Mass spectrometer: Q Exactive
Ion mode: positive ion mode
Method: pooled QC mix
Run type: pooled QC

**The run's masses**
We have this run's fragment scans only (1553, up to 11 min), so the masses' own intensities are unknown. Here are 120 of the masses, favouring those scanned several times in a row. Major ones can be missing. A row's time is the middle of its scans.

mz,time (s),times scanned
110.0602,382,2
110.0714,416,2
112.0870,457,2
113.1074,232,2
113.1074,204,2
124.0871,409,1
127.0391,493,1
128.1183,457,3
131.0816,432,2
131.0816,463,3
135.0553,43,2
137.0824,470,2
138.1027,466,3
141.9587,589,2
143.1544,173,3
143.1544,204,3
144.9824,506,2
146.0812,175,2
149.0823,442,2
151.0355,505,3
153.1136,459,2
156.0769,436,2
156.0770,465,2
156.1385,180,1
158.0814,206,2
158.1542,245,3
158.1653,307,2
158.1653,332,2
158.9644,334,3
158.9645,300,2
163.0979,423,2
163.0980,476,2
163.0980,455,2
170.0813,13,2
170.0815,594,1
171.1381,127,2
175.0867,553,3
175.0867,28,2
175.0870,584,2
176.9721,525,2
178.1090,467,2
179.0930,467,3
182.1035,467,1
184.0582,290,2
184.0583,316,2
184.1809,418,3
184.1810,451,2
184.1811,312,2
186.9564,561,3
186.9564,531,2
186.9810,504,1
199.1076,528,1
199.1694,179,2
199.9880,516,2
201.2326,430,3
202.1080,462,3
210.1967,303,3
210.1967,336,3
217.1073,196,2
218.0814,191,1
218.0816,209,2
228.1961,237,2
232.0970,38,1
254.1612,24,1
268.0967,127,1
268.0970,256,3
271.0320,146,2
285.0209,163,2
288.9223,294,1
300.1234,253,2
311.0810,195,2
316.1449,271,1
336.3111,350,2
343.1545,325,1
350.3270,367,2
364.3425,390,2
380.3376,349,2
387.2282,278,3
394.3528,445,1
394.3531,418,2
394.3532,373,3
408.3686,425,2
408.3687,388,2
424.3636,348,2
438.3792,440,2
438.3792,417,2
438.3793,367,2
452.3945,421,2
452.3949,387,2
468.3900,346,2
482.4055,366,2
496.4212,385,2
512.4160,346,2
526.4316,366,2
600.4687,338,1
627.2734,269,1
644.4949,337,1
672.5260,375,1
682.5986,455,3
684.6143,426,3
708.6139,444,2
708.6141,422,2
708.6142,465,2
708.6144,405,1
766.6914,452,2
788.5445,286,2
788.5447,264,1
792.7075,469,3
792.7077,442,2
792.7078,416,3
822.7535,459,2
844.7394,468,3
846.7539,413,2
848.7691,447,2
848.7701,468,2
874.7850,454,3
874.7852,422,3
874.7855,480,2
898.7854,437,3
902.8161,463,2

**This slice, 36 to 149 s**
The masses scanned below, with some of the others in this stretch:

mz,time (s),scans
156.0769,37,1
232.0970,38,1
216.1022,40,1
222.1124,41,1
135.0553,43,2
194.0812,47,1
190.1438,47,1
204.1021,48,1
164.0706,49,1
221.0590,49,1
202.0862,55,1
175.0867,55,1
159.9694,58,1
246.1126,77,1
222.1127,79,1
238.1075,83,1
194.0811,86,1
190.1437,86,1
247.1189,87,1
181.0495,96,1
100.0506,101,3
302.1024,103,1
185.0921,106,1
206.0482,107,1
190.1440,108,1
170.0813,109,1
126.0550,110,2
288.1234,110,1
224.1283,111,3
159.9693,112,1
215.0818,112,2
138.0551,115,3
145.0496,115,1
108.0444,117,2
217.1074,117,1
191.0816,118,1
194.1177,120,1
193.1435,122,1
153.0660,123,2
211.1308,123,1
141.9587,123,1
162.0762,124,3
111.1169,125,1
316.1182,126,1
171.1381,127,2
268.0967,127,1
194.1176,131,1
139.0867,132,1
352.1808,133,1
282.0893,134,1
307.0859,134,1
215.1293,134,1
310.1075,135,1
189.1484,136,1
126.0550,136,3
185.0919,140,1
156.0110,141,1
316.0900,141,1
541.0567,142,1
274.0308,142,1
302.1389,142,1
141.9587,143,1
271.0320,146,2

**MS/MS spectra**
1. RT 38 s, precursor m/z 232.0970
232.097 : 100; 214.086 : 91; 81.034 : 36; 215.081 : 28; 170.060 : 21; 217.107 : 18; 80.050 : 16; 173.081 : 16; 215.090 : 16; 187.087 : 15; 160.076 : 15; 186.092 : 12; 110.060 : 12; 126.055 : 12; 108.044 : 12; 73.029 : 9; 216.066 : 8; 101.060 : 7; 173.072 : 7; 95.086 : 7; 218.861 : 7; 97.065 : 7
Ion formula C13H14NO3+; adduct and structure open.
Annotated peaks:
- 232.097: precursor
- 216.066: C12H10NO3+ (CH4 lost)
- 214.086: C13H12NO2+ (H2O lost)
- 186.092: C12H12NO+ (CH2O2 lost)
- 170.060: C11H8NO+ (C2H6O2 lost)
- 160.076: C10H10NO+ (C3H4O2 lost)
- 126.055: C6H8NO2+
- 110.060: C6H8NO+
- 108.044: C6H6NO+
- 101.060: C5H9O2+
- 97.065: C6H9O+
- 95.086: C7H11+
- 81.034: C5H5O+
- 80.050: C5H6N+
- 73.029: C3H5O2+

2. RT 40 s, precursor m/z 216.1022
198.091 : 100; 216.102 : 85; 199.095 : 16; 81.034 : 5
Likely formula C13H13NO2 ([M+H]+, ion C13H14NO2+).
Annotated peaks:
- 216.102: precursor
- 198.091: C13H12NO+ (H2O lost)
- 81.034: C5H5O+

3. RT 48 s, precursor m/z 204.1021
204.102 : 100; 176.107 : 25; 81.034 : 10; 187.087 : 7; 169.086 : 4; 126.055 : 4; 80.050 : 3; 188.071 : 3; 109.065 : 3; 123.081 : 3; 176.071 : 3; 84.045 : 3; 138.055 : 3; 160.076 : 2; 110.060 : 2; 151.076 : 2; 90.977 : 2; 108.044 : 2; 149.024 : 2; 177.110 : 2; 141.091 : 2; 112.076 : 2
Ion formula C12H14NO2+; adduct and structure open.
Annotated peaks:
- 204.102: precursor
- 188.071: C11H10NO2+ (CH4 lost)
- 176.107: C11H14NO+ (CO lost)
- 176.071: C10H10NO2+ (C2H4 lost)
- 160.076: C10H10NO+ (C2H4O lost)
- 151.076: C9H11O2+ (C3H3N lost)
- 138.055: C7H8NO2+ (C5H6 lost)
- 126.055: C6H8NO2+ (C6H6 lost)
- 123.081: C8H11O+ (C4H3NO lost)
- 112.076: C6H10NO+ (C6H4O lost)
- 110.060: C6H8NO+ (C6H6O lost)
- 109.065: C7H9O+ (C5H5NO lost)
- 108.044: C6H6NO+ (C6H8O lost)
- 84.045: C4H6NO+
- 81.034: C5H5O+
- 80.050: C5H6N+

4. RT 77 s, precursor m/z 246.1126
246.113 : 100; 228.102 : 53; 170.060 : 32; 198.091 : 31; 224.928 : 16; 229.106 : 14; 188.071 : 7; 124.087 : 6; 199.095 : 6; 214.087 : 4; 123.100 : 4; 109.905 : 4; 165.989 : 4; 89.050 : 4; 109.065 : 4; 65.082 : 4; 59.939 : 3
Ion formula C14H16NO3+; adduct and structure open.
Annotated peaks:
- 246.113: precursor
- 228.102: C14H14NO2+ (H2O lost)
- 214.087: C13H12NO2+ (CH4O lost)
- 198.091: C13H12NO+ (CH4O2 lost)
- 188.071: C11H10NO2+ (C3H6O lost)
- 170.060: C11H8NO+ (C3H8O2 lost)
- 109.065: C7H9O+

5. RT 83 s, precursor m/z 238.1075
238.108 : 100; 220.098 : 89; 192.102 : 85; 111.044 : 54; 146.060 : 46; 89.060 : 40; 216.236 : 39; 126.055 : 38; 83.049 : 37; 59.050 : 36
Ion formula C12H16NO4+; adduct and structure open.
Annotated peaks:
- 238.108: precursor
- 220.098: C12H14NO3+ (H2O lost)
- 192.102: C11H14NO2+ (CH2O2 lost)
- 146.060: C9H8NO+ (C3H8O3 lost)
- 126.055: C6H8NO2+
- 111.044: C6H7O2+
- 89.060: C4H9O2+
- 83.049: C5H7O+
- 59.050: C3H7O+

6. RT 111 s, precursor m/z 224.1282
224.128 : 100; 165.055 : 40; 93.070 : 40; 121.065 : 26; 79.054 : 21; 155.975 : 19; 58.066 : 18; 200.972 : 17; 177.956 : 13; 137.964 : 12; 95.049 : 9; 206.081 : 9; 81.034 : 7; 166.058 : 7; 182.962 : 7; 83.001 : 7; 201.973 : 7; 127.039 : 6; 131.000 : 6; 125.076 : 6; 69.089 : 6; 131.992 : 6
Ion formula C12H18NO3+; adduct and structure open.
Annotated peaks:
- 224.128: precursor
- 165.055: C9H9O3+ (C3H9N lost)
- 127.039: C6H7O3+ (C6H11N lost)
- 121.065: C8H9O+
- 95.049: C6H7O+
- 93.070: C7H9+
- 83.001: C3HNO2+•
- 81.034: C5H5O+
- 79.054: C6H7+
- 58.066: C3H8N+

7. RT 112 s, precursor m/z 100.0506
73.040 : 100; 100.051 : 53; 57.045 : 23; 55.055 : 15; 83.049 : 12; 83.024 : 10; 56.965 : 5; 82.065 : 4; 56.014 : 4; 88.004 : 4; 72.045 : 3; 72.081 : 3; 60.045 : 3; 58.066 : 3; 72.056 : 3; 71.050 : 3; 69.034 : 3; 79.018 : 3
Likely formula C3H5N3O ([M+H]+, ion C3H6N3O+).
Ranked candidates for C3H5N3O [M+H]+:
- 0.13 cyanomethylurea, N#CCNC(N)=O
- 0.07 5-amino-1H-imidazol-4-ol, Nc1[nH]cnc1O
- 0.06 N=C1OC(=N)C1N (in silico)
- 0.05 4-amino-1,3-dihydroimidazol-2-one, Nc1c[nH]c(=O)[nH]1
- 0.05 2,5-dihydro-1H-1,3,5-triazin-6-one, O=C1NC=NCN1
- 0.64 something else
Annotated peaks:
- 100.051: precursor
- 83.024: C3H3N2O+ (NH3 lost)
- 73.040: C2H5N2O+ (HCN lost)
- 57.045: C2H5N2+ (HNCO lost)
- 56.014: C2H2NO+ (CH4N2 lost)

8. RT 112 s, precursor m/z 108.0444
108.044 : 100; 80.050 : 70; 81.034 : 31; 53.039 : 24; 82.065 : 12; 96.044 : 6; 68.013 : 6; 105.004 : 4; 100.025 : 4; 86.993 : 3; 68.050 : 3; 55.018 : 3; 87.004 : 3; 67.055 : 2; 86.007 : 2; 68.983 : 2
Ion formula C6H6NO+; adduct and structure open.
Ranked candidates:
- 0.09 3-amino-4-hydroxycyclohexa-2,5-dien-1-one, NC1=CC(=O)C=CC1O as [M+H-H2O]+
- 0.05 Pyridine-3-carbaldehyde, O=Cc1cccnc1 as [M+H]+
- 0.86 something else
Annotated peaks:
- 108.044: precursor
- 81.034: C5H5O+ (HCN lost)
- 80.050: C5H6N+ (CO lost)
- 68.013: C3H2NO+ (C3H4 lost)
- 55.018: C3H3O+ (C3H3N lost)
- 53.039: C4H5+ (C2HNO lost)

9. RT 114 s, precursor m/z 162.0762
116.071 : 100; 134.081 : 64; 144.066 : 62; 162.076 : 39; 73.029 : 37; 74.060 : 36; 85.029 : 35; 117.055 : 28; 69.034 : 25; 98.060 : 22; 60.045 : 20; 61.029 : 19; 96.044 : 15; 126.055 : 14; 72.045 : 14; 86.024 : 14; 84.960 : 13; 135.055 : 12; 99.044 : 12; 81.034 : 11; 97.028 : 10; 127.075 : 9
Ion formula C6H12NO4+; adduct and structure open.
Annotated peaks:
- 162.076: precursor
- 144.066: C6H10NO3+ (H2O lost)
- 134.081: C5H12NO3+ (CO lost)
- 126.055: C6H8NO2+ (2 H2O lost)
- 117.055: C5H9O3+ (CH3NO lost)
- 116.071: C5H10NO2+ (CH2O2 lost)
- 99.044: C5H7O2+ (CH5NO2 lost)
- 98.060: C5H8NO+ (CH2O2 + H2O lost)
- 97.028: C5H5O2+
- 96.044: C5H6NO+
- 86.024: C3H4NO2+ (C3H8O2 lost)
- 85.029: C4H5O2+ (C2H7NO2 lost)
- 81.034: C5H5O+
- 74.060: C3H8NO+ (C3H4O3 lost)
- 73.029: C3H5O2+ (C3H7NO2 lost)
- 72.045: C3H6NO+ (C3H6O3 lost)
- 69.034: C4H5O+ (C2H7NO3 lost)
- 61.029: C2H5O2+
- 60.045: C2H6NO+

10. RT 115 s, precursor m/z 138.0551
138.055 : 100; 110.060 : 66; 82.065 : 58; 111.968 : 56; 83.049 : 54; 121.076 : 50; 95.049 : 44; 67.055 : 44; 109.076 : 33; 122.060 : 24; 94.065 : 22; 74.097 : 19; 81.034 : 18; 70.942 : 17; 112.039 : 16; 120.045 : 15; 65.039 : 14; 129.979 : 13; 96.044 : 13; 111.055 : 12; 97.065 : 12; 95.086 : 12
Ion formula C7H8NO2+; adduct and structure open.
Annotated peaks:
- 138.055: precursor
- 120.045: C7H6NO+ (H2O lost)
- 112.039: C5H6NO2+ (C2H2 lost)
- 110.060: C6H8NO+ (CO lost)
- 96.044: C5H6NO+ (C2H2O lost)
- 95.049: C6H7O+ (HNCO lost)
- 94.065: C6H8N+ (CO2 lost)
- 83.049: C5H7O+ (C2HNO lost)
- 82.065: C5H8N+ (C2O2 lost)
- 81.034: C5H5O+ (C2H3NO lost)
- 67.055: C5H7+ (C2HNO2 lost)
- 65.039: C5H5+ (C2H3NO2 lost)

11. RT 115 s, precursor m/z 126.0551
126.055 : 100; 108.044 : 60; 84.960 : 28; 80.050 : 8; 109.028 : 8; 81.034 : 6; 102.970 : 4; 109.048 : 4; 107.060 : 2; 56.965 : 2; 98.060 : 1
Likely formula C6H7NO2 ([M+H]+, ion C6H8NO2+). Class: Phenols.
Ranked candidates for C6H7NO2 [M+H]+:
- 0.06 4-aminobenzene-1,3-diol, Nc1ccc(O)cc1O
- 0.06 4-Aminocatechol, Nc1ccc(O)c(O)c1
- 0.06 3-aminobenzene-1,2-diol, Nc1cccc(O)c1O
- 0.05 2-aminobenzene-1,3-diol, Nc1c(O)cccc1O
- 0.04 aminohydroquinone, Nc1cc(O)ccc1O
- 0.73 something else
Annotated peaks:
- 126.055: precursor
- 109.028: C6H5O2+ (NH3 lost)
- 108.044: C6H6NO+ (H2O lost)
- 81.034: C5H5O+ (CH3NO lost)
- 80.050: C5H6N+ (CH2O2 lost)

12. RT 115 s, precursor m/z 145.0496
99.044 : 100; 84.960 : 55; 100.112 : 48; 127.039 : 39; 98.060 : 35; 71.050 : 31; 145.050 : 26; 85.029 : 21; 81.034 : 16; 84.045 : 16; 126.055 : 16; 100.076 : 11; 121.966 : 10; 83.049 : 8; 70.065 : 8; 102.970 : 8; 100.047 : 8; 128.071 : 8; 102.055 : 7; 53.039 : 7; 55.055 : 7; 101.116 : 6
Ion formula C6H9O4+; adduct and structure open.
Annotated peaks:
- 145.050: precursor
- 127.039: C6H7O3+ (H2O lost)
- 99.044: C5H7O2+ (CH2O2 lost)
- 85.029: C4H5O2+ (C2H4O2 lost)
- 83.049: C5H7O+ (CH2O3 lost)
- 81.034: C5H5O+ (CH2O2 + H2O lost)
- 71.050: C4H7O+ (C2H2O3 lost)
- 55.055: C4H7+ (C2H2O4 lost)
- 53.039: C4H5+ (C2H4O4 lost)

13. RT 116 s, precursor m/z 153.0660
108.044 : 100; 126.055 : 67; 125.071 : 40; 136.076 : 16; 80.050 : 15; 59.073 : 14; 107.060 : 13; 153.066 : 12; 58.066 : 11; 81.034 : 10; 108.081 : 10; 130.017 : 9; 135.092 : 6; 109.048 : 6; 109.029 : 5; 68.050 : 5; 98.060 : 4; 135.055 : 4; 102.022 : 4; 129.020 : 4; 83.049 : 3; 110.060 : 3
Likely formula C7H8N2O2 ([M+H]+, ion C7H9N2O2+).
Annotated peaks:
- 153.066: precursor
- 126.055: C6H8NO2+ (HCN lost)
- 125.071: C6H9N2O+ (CO lost)
- 109.029: C6H5O2+ (CH4N2 lost)
- 108.044: C6H6NO+ (CH3NO lost)
- 107.060: C6H7N2+ (CH2O2 lost)
- 98.060: C5H8NO+ (C2HNO lost)
- 81.034: C5H5O+ (C2H4N2O lost)
- 80.050: C5H6N+ (C2H3NO2 lost)
- 68.050: C4H6N+ (C3H3NO2 lost)

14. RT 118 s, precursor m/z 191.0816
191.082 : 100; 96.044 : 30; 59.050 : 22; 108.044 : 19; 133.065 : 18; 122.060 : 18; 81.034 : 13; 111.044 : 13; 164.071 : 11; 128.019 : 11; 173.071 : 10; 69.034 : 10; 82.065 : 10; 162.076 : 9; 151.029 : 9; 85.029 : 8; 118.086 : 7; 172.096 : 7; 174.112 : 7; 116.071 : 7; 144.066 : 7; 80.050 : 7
Ion formula C10H11N2O2+; adduct and structure open.
Annotated peaks:
- 191.082: precursor
- 173.071: C10H9N2O+ (H2O lost)
- 164.071: C9H10NO2+ (HCN lost)
- 133.065: C9H9O+ (CH2N2O lost)
- 122.060: C7H8NO+ (C3H3NO lost)
- 111.044: C6H7O2+ (C4H4N2 lost)
- 108.044: C6H6NO+ (C4H5NO lost)
- 96.044: C5H6NO+ (C5H5NO lost)
- 85.029: C4H5O2+
- 82.065: C5H8N+
- 81.034: C5H5O+
- 80.050: C5H6N+
- 69.034: C4H5O+
- 59.050: C3H7O+

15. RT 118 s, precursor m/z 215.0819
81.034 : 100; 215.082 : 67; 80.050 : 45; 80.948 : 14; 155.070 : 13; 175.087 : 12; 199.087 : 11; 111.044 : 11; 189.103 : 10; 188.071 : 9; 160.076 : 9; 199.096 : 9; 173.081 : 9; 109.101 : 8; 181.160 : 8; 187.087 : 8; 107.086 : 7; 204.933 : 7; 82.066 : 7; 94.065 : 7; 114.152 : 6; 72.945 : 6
Ion formula C12H11N2O2+; adduct and structure open.
Annotated peaks:
- 215.082: precursor
- 188.071: C11H10NO2+ (HCN lost)
- 187.087: C11H11N2O+ (CO lost)
- 160.076: C10H10NO+ (C2HNO lost)
- 111.044: C6H7O2+
- 94.065: C6H8N+
- 81.034: C5H5O+
- 80.050: C5H6N+

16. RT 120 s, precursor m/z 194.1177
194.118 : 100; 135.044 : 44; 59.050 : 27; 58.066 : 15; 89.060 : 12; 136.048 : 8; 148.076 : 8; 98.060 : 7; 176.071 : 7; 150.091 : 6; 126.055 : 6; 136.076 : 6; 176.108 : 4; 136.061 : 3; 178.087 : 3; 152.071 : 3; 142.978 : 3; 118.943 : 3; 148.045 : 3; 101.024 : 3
Ion formula C11H16NO2+; adduct and structure open. Class: Benzodioxoles.
Ranked candidates for C11H15NO2 [M+H]+:
- 0.48 3,4-Methylenedioxy-N-methylamphetamine (MDMA), CNC(C)Cc1ccc2c(c1)OCO2
- 0.52 something else
Annotated peaks:
- 194.118: precursor
- 178.087: C10H12NO2+ (CH4 lost)
- 176.108: C11H14NO+ (H2O lost)
- 152.071: C8H10NO2+ (C3H6 lost)
- 150.091: C9H12NO+ (C2H4O lost)
- 148.076: C9H10NO+ (C2H6O lost)
- 136.076: C8H10NO+ (C3H6O lost)
- 135.044: C8H7O2+ (C3H9N lost)
- 126.055: C6H8NO2+ (C5H8 lost)
- 98.060: C5H8NO+ (C6H8O lost)
- 59.050: C3H7O+
- 58.066: C3H8N+

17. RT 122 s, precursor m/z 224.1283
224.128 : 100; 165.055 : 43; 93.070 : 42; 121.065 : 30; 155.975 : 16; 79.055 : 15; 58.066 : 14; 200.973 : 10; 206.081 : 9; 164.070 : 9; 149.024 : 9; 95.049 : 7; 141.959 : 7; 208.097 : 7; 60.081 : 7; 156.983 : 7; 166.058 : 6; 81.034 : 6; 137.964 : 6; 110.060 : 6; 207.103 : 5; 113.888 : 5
Ion formula C12H18NO3+; adduct and structure open.
Annotated peaks:
- 224.128: precursor
- 208.097: C11H14NO3+ (CH4 lost)
- 207.103: C12H15O3+ (NH3 lost)
- 165.055: C9H9O3+ (C3H9N lost)
- 164.070: C9H10NO2+ (C3H8O lost)
- 121.065: C8H9O+
- 110.060: C6H8NO+
- 95.049: C6H7O+
- 93.070: C7H9+
- 81.034: C5H5O+
- 79.055: C6H7+
- 60.081: C3H10N+
- 58.066: C3H8N+

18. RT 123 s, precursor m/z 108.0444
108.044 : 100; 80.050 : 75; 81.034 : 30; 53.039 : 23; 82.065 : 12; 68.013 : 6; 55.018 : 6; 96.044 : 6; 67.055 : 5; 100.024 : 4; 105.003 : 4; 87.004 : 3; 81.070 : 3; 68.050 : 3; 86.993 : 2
Ion formula C6H6NO+; adduct and structure open.
Ranked candidates:
- 0.18 3-amino-4-hydroxycyclohexa-2,5-dien-1-one, NC1=CC(=O)C=CC1O as [M+H-H2O]+
- 0.05 Pyridine-3-carbaldehyde, O=Cc1cccnc1 as [M+H]+
- 0.77 something else
Annotated peaks:
- 108.044: precursor
- 81.034: C5H5O+ (HCN lost)
- 80.050: C5H6N+ (CO lost)
- 68.013: C3H2NO+ (C3H4 lost)
- 55.018: C3H3O+ (C3H3N lost)
- 53.039: C4H5+ (C2HNO lost)

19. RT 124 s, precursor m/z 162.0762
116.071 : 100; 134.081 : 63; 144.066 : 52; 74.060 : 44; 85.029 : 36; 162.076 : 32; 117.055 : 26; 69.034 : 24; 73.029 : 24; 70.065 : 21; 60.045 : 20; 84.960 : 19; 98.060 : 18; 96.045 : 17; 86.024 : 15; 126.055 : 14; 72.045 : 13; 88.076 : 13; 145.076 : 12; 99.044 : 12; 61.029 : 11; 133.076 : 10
Ion formula C6H12NO4+; adduct and structure open.
Annotated peaks:
- 162.076: precursor
- 144.066: C6H10NO3+ (H2O lost)
- 134.081: C5H12NO3+ (CO lost)
- 126.055: C6H8NO2+ (2 H2O lost)
- 117.055: C5H9O3+ (CH3NO lost)
- 116.071: C5H10NO2+ (CH2O2 lost)
- 99.044: C5H7O2+ (CH5NO2 lost)
- 98.060: C5H8NO+ (CH2O2 + H2O lost)
- 96.045: C5H6NO+
- 88.076: C4H10NO+ (C2H2O3 lost)
- 86.024: C3H4NO2+ (C3H8O2 lost)
- 85.029: C4H5O2+ (C2H7NO2 lost)
- 74.060: C3H8NO+ (C3H4O3 lost)
- 73.029: C3H5O2+ (C3H7NO2 lost)
- 72.045: C3H6NO+ (C3H6O3 lost)
- 70.065: C4H8N+ (C2H4O4 lost)
- 69.034: C4H5O+ (C2H7NO3 lost)
- 61.029: C2H5O2+
- 60.045: C2H6NO+

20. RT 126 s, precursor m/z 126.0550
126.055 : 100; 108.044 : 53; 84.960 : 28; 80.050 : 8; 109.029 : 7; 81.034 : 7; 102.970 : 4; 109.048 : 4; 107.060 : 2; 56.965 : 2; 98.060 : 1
Likely formula C6H7NO2 ([M+H]+, ion C6H8NO2+). Class: Phenols.
Ranked candidates for C6H7NO2 [M+H]+:
- 0.06 4-aminobenzene-1,3-diol, Nc1ccc(O)cc1O
- 0.06 4-Aminocatechol, Nc1ccc(O)c(O)c1
- 0.06 3-aminobenzene-1,2-diol, Nc1cccc(O)c1O
- 0.05 2-aminobenzene-1,3-diol, Nc1c(O)cccc1O
- 0.04 aminohydroquinone, Nc1cc(O)ccc1O
- 0.73 something else
Annotated peaks:
- 126.055: precursor
- 109.029: C6H5O2+ (NH3 lost)
- 108.044: C6H6NO+ (H2O lost)
- 81.034: C5H5O+ (CH3NO lost)
- 80.050: C5H6N+ (CH2O2 lost)

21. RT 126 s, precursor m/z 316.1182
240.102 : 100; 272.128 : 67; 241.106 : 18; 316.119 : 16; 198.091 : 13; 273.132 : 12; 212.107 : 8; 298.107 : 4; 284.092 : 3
Ion formula probably C17H18NO5+.
Annotated peaks:
- 316.119: precursor
- 298.107: C17H16NO4+ (H2O lost)
- 272.128: C16H18NO3+ (CO2 lost)
- 240.102: C15H14NO2+ (C2H4O3 lost)
- 212.107: C14H14NO+
- 198.091: C13H12NO+

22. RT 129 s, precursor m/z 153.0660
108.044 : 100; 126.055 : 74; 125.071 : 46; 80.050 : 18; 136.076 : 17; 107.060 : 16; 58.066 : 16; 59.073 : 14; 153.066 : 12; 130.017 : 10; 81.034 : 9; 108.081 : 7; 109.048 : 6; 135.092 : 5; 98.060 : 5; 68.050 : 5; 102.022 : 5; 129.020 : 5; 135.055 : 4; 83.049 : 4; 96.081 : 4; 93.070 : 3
Likely formula C7H8N2O2 ([M+H]+, ion C7H9N2O2+).
Annotated peaks:
- 153.066: precursor
- 135.055: C7H7N2O+ (H2O lost)
- 126.055: C6H8NO2+ (HCN lost)
- 125.071: C6H9N2O+ (CO lost)
- 108.044: C6H6NO+ (CH3NO lost)
- 107.060: C6H7N2+ (CH2O2 lost)
- 98.060: C5H8NO+ (C2HNO lost)
- 83.049: C5H7O+ (C2H2N2O lost)
- 81.034: C5H5O+ (C2H4N2O lost)
- 80.050: C5H6N+ (C2H3NO2 lost)
- 68.050: C4H6N+ (C3H3NO2 lost)

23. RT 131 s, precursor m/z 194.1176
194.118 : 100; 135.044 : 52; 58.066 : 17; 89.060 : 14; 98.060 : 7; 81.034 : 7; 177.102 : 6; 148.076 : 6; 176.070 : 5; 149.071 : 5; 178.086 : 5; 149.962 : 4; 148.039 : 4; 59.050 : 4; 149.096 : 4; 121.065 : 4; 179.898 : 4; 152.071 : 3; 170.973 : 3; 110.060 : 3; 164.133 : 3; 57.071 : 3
Ion formula C11H16NO2+; adduct and structure open.
Ranked candidates:
- 0.22 (3-carboxyphenyl)methyl-trimethylazanium, C[N+](C)(C)Cc1cccc(C(=O)O)c1 as [M]+
- 0.15 (4-carboxyphenyl)methyl-trimethylazanium, C[N+](C)(C)Cc1ccc(C(=O)O)cc1 as [M]+
- 0.08 1,3-Benzodioxolylbutanamine, CCC(N)Cc1ccc2c(c1)OCO2 as [M+H]+
- 0.03 C[N+](C)(C)Cc1ccc2c(c1)OCO2 as [M]+ (in silico)
- 0.52 something else
Annotated peaks:
- 194.118: precursor
- 178.086: C10H12NO2+ (CH4 lost)
- 152.071: C8H10NO2+ (C3H6 lost)
- 149.096: C10H13O+ (CH3NO lost)
- 148.076: C9H10NO+ (C2H6O lost)
- 135.044: C8H7O2+ (C3H9N lost)
- 121.065: C8H9O+ (C3H7NO lost)
- 110.060: C6H8NO+ (C5H8O lost)
- 98.060: C5H8NO+ (C6H8O lost)
- 81.034: C5H5O+
- 59.050: C3H7O+
- 58.066: C3H8N+
- 57.071: C4H9+

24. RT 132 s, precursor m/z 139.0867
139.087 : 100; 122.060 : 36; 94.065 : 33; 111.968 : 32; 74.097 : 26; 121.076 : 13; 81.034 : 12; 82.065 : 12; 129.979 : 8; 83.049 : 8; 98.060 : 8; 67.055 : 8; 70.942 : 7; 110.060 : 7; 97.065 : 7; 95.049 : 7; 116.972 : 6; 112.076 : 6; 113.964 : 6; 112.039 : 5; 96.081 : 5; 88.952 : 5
Ion formula C7H11N2O+; adduct and structure open.
Annotated peaks:
- 139.087: precursor
- 122.060: C7H8NO+ (NH3 lost)
- 121.076: C7H9N2+ (H2O lost)
- 112.076: C6H10NO+ (HCN lost)
- 110.060: C6H8NO+ (CH3N lost)
- 98.060: C5H8NO+ (C2H3N lost)
- 97.065: C6H9O+ (CH2N2 lost)
- 96.081: C6H10N+ (HNCO lost)
- 95.049: C6H7O+ (CH4N2 lost)
- 94.065: C6H8N+ (CH3NO lost)
- 83.049: C5H7O+ (C2H4N2 lost)
- 82.065: C5H8N+ (C2H3NO lost)
- 81.034: C5H5O+ (C2H6N2 lost)
- 67.055: C5H7+ (C2H4N2O lost)

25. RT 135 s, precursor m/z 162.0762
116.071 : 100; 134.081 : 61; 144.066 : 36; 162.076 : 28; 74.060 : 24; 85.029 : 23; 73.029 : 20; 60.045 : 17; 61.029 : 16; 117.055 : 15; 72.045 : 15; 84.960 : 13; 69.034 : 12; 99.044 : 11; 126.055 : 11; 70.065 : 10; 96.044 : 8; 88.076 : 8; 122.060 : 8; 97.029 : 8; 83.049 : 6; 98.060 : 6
Ion formula C6H12NO4+; adduct and structure open.
Annotated peaks:
- 162.076: precursor
- 144.066: C6H10NO3+ (H2O lost)
- 134.081: C5H12NO3+ (CO lost)
- 126.055: C6H8NO2+ (2 H2O lost)
- 117.055: C5H9O3+ (CH3NO lost)
- 116.071: C5H10NO2+ (CH2O2 lost)
- 99.044: C5H7O2+ (CH5NO2 lost)
- 98.060: C5H8NO+ (CH2O2 + H2O lost)
- 97.029: C5H5O2+
- 96.044: C5H6NO+
- 88.076: C4H10NO+ (C2H2O3 lost)
- 85.029: C4H5O2+ (C2H7NO2 lost)
- 83.049: C5H7O+ (CH5NO3 lost)
- 74.060: C3H8NO+ (C3H4O3 lost)
- 73.029: C3H5O2+ (C3H7NO2 lost)
- 72.045: C3H6NO+ (C3H6O3 lost)
- 70.065: C4H8N+ (C2H4O4 lost)
- 69.034: C4H5O+ (C2H7NO3 lost)
- 61.029: C2H5O2+
- 60.045: C2H6NO+

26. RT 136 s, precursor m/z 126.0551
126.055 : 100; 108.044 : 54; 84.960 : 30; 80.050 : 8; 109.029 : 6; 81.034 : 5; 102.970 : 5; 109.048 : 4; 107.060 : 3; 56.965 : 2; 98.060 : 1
Likely formula C6H7NO2 ([M+H]+, ion C6H8NO2+). Class: Phenols.
Ranked candidates for C6H7NO2 [M+H]+:
- 0.06 4-aminobenzene-1,3-diol, Nc1ccc(O)cc1O
- 0.06 4-Aminocatechol, Nc1ccc(O)c(O)c1
- 0.06 3-aminobenzene-1,2-diol, Nc1cccc(O)c1O
- 0.05 2-aminobenzene-1,3-diol, Nc1c(O)cccc1O
- 0.04 aminohydroquinone, Nc1cc(O)ccc1O
- 0.73 something else
Annotated peaks:
- 126.055: precursor
- 109.029: C6H5O2+ (NH3 lost)
- 108.044: C6H6NO+ (H2O lost)
- 81.034: C5H5O+ (CH3NO lost)
- 80.050: C5H6N+ (CH2O2 lost)

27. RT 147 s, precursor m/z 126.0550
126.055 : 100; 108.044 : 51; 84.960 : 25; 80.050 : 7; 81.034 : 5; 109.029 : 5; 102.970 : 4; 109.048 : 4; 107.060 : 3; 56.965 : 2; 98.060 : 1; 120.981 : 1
Likely formula C6H7NO2 ([M+H]+, ion C6H8NO2+). Class: Phenols.
Ranked candidates for C6H7NO2 [M+H]+:
- 0.11 4-aminobenzene-1,3-diol, Nc1ccc(O)cc1O
- 0.11 4-Aminocatechol, Nc1ccc(O)c(O)c1
- 0.07 3-aminobenzene-1,2-diol, Nc1cccc(O)c1O
- 0.05 2-aminobenzene-1,3-diol, Nc1c(O)cccc1O
- 0.04 aminohydroquinone, Nc1cc(O)ccc1O
- 0.62 something else
Annotated peaks:
- 126.055: precursor
- 109.029: C6H5O2+ (NH3 lost)
- 108.044: C6H6NO+ (H2O lost)
- 81.034: C5H5O+ (CH3NO lost)
- 80.050: C5H6N+ (CH2O2 lost)

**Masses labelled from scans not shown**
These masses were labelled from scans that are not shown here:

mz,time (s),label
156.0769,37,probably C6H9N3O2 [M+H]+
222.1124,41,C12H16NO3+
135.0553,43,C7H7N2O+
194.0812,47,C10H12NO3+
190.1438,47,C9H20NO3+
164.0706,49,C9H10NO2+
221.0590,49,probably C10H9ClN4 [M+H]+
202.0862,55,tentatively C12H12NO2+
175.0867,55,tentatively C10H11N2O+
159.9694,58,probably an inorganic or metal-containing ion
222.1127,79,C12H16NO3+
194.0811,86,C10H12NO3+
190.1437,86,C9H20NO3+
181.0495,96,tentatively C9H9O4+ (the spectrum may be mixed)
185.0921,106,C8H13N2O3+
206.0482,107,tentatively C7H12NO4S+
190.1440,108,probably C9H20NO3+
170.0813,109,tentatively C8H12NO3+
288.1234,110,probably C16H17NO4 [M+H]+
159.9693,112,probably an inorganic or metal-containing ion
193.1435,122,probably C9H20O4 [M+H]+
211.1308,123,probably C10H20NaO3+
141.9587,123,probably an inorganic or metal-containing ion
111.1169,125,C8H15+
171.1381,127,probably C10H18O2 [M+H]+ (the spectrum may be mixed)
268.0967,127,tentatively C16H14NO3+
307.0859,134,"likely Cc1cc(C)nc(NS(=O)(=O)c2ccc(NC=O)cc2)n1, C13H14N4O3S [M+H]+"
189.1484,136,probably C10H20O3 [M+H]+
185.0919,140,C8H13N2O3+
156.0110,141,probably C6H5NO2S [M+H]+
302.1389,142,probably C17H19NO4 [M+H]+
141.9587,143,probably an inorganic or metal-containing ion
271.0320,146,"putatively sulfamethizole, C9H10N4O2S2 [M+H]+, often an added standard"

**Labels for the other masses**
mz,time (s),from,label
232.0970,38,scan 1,C13H14NO3+
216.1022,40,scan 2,probably C13H13NO2 [M+H]+
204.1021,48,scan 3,C12H14NO2+
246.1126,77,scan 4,C14H16NO3+
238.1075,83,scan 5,C12H16NO4+
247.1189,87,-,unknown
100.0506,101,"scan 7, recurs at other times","probably C3H5N3O [M+H]+ (perhaps background, or a peak's tail)"
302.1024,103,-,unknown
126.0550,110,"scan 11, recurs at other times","probably C6H7NO2 [M+H]+ (perhaps background, or a peak's tail)"
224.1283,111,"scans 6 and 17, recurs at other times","C12H18NO3+ (perhaps background, or a peak's tail)"
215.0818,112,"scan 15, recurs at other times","C12H11N2O2+ (perhaps background, or a peak's tail)"
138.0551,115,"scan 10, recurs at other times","C7H8NO2+ (perhaps background, or a peak's tail)"
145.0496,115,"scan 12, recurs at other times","C6H9O4+ (perhaps background, or a peak's tail)"
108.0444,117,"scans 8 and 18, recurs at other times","C6H6NO+ (perhaps background, or a peak's tail)"
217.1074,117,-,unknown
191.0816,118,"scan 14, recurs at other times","C10H11N2O2+ (perhaps background, or a peak's tail)"
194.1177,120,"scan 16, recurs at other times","C11H16NO2+ (perhaps background, or a peak's tail)"
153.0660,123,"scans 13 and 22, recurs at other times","probably C7H8N2O2 [M+H]+ (perhaps background, or a peak's tail)"
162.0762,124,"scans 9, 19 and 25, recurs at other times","C6H12NO4+ (perhaps background, or a peak's tail)"
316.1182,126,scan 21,tentatively C17H18NO5+
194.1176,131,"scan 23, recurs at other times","C11H16NO2+ (perhaps background, or a peak's tail)"
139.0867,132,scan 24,C7H11N2O+
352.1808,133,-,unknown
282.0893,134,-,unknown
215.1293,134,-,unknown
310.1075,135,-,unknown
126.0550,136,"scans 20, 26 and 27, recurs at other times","probably C6H7NO2 [M+H]+ (perhaps background, or a peak's tail)"
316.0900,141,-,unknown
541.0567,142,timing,"probably [2M+H]+ of the molecule that gives 271.0320 (putatively sulfamethizole), often an added standard"
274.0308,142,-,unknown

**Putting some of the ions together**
- At 146 s, 2 masses probably come from one molecule, putatively sulfamethizole (C9H10N4O2S2), often an added standard: 271.0320 [M+H]+ and 541.0567 [2M+H]+.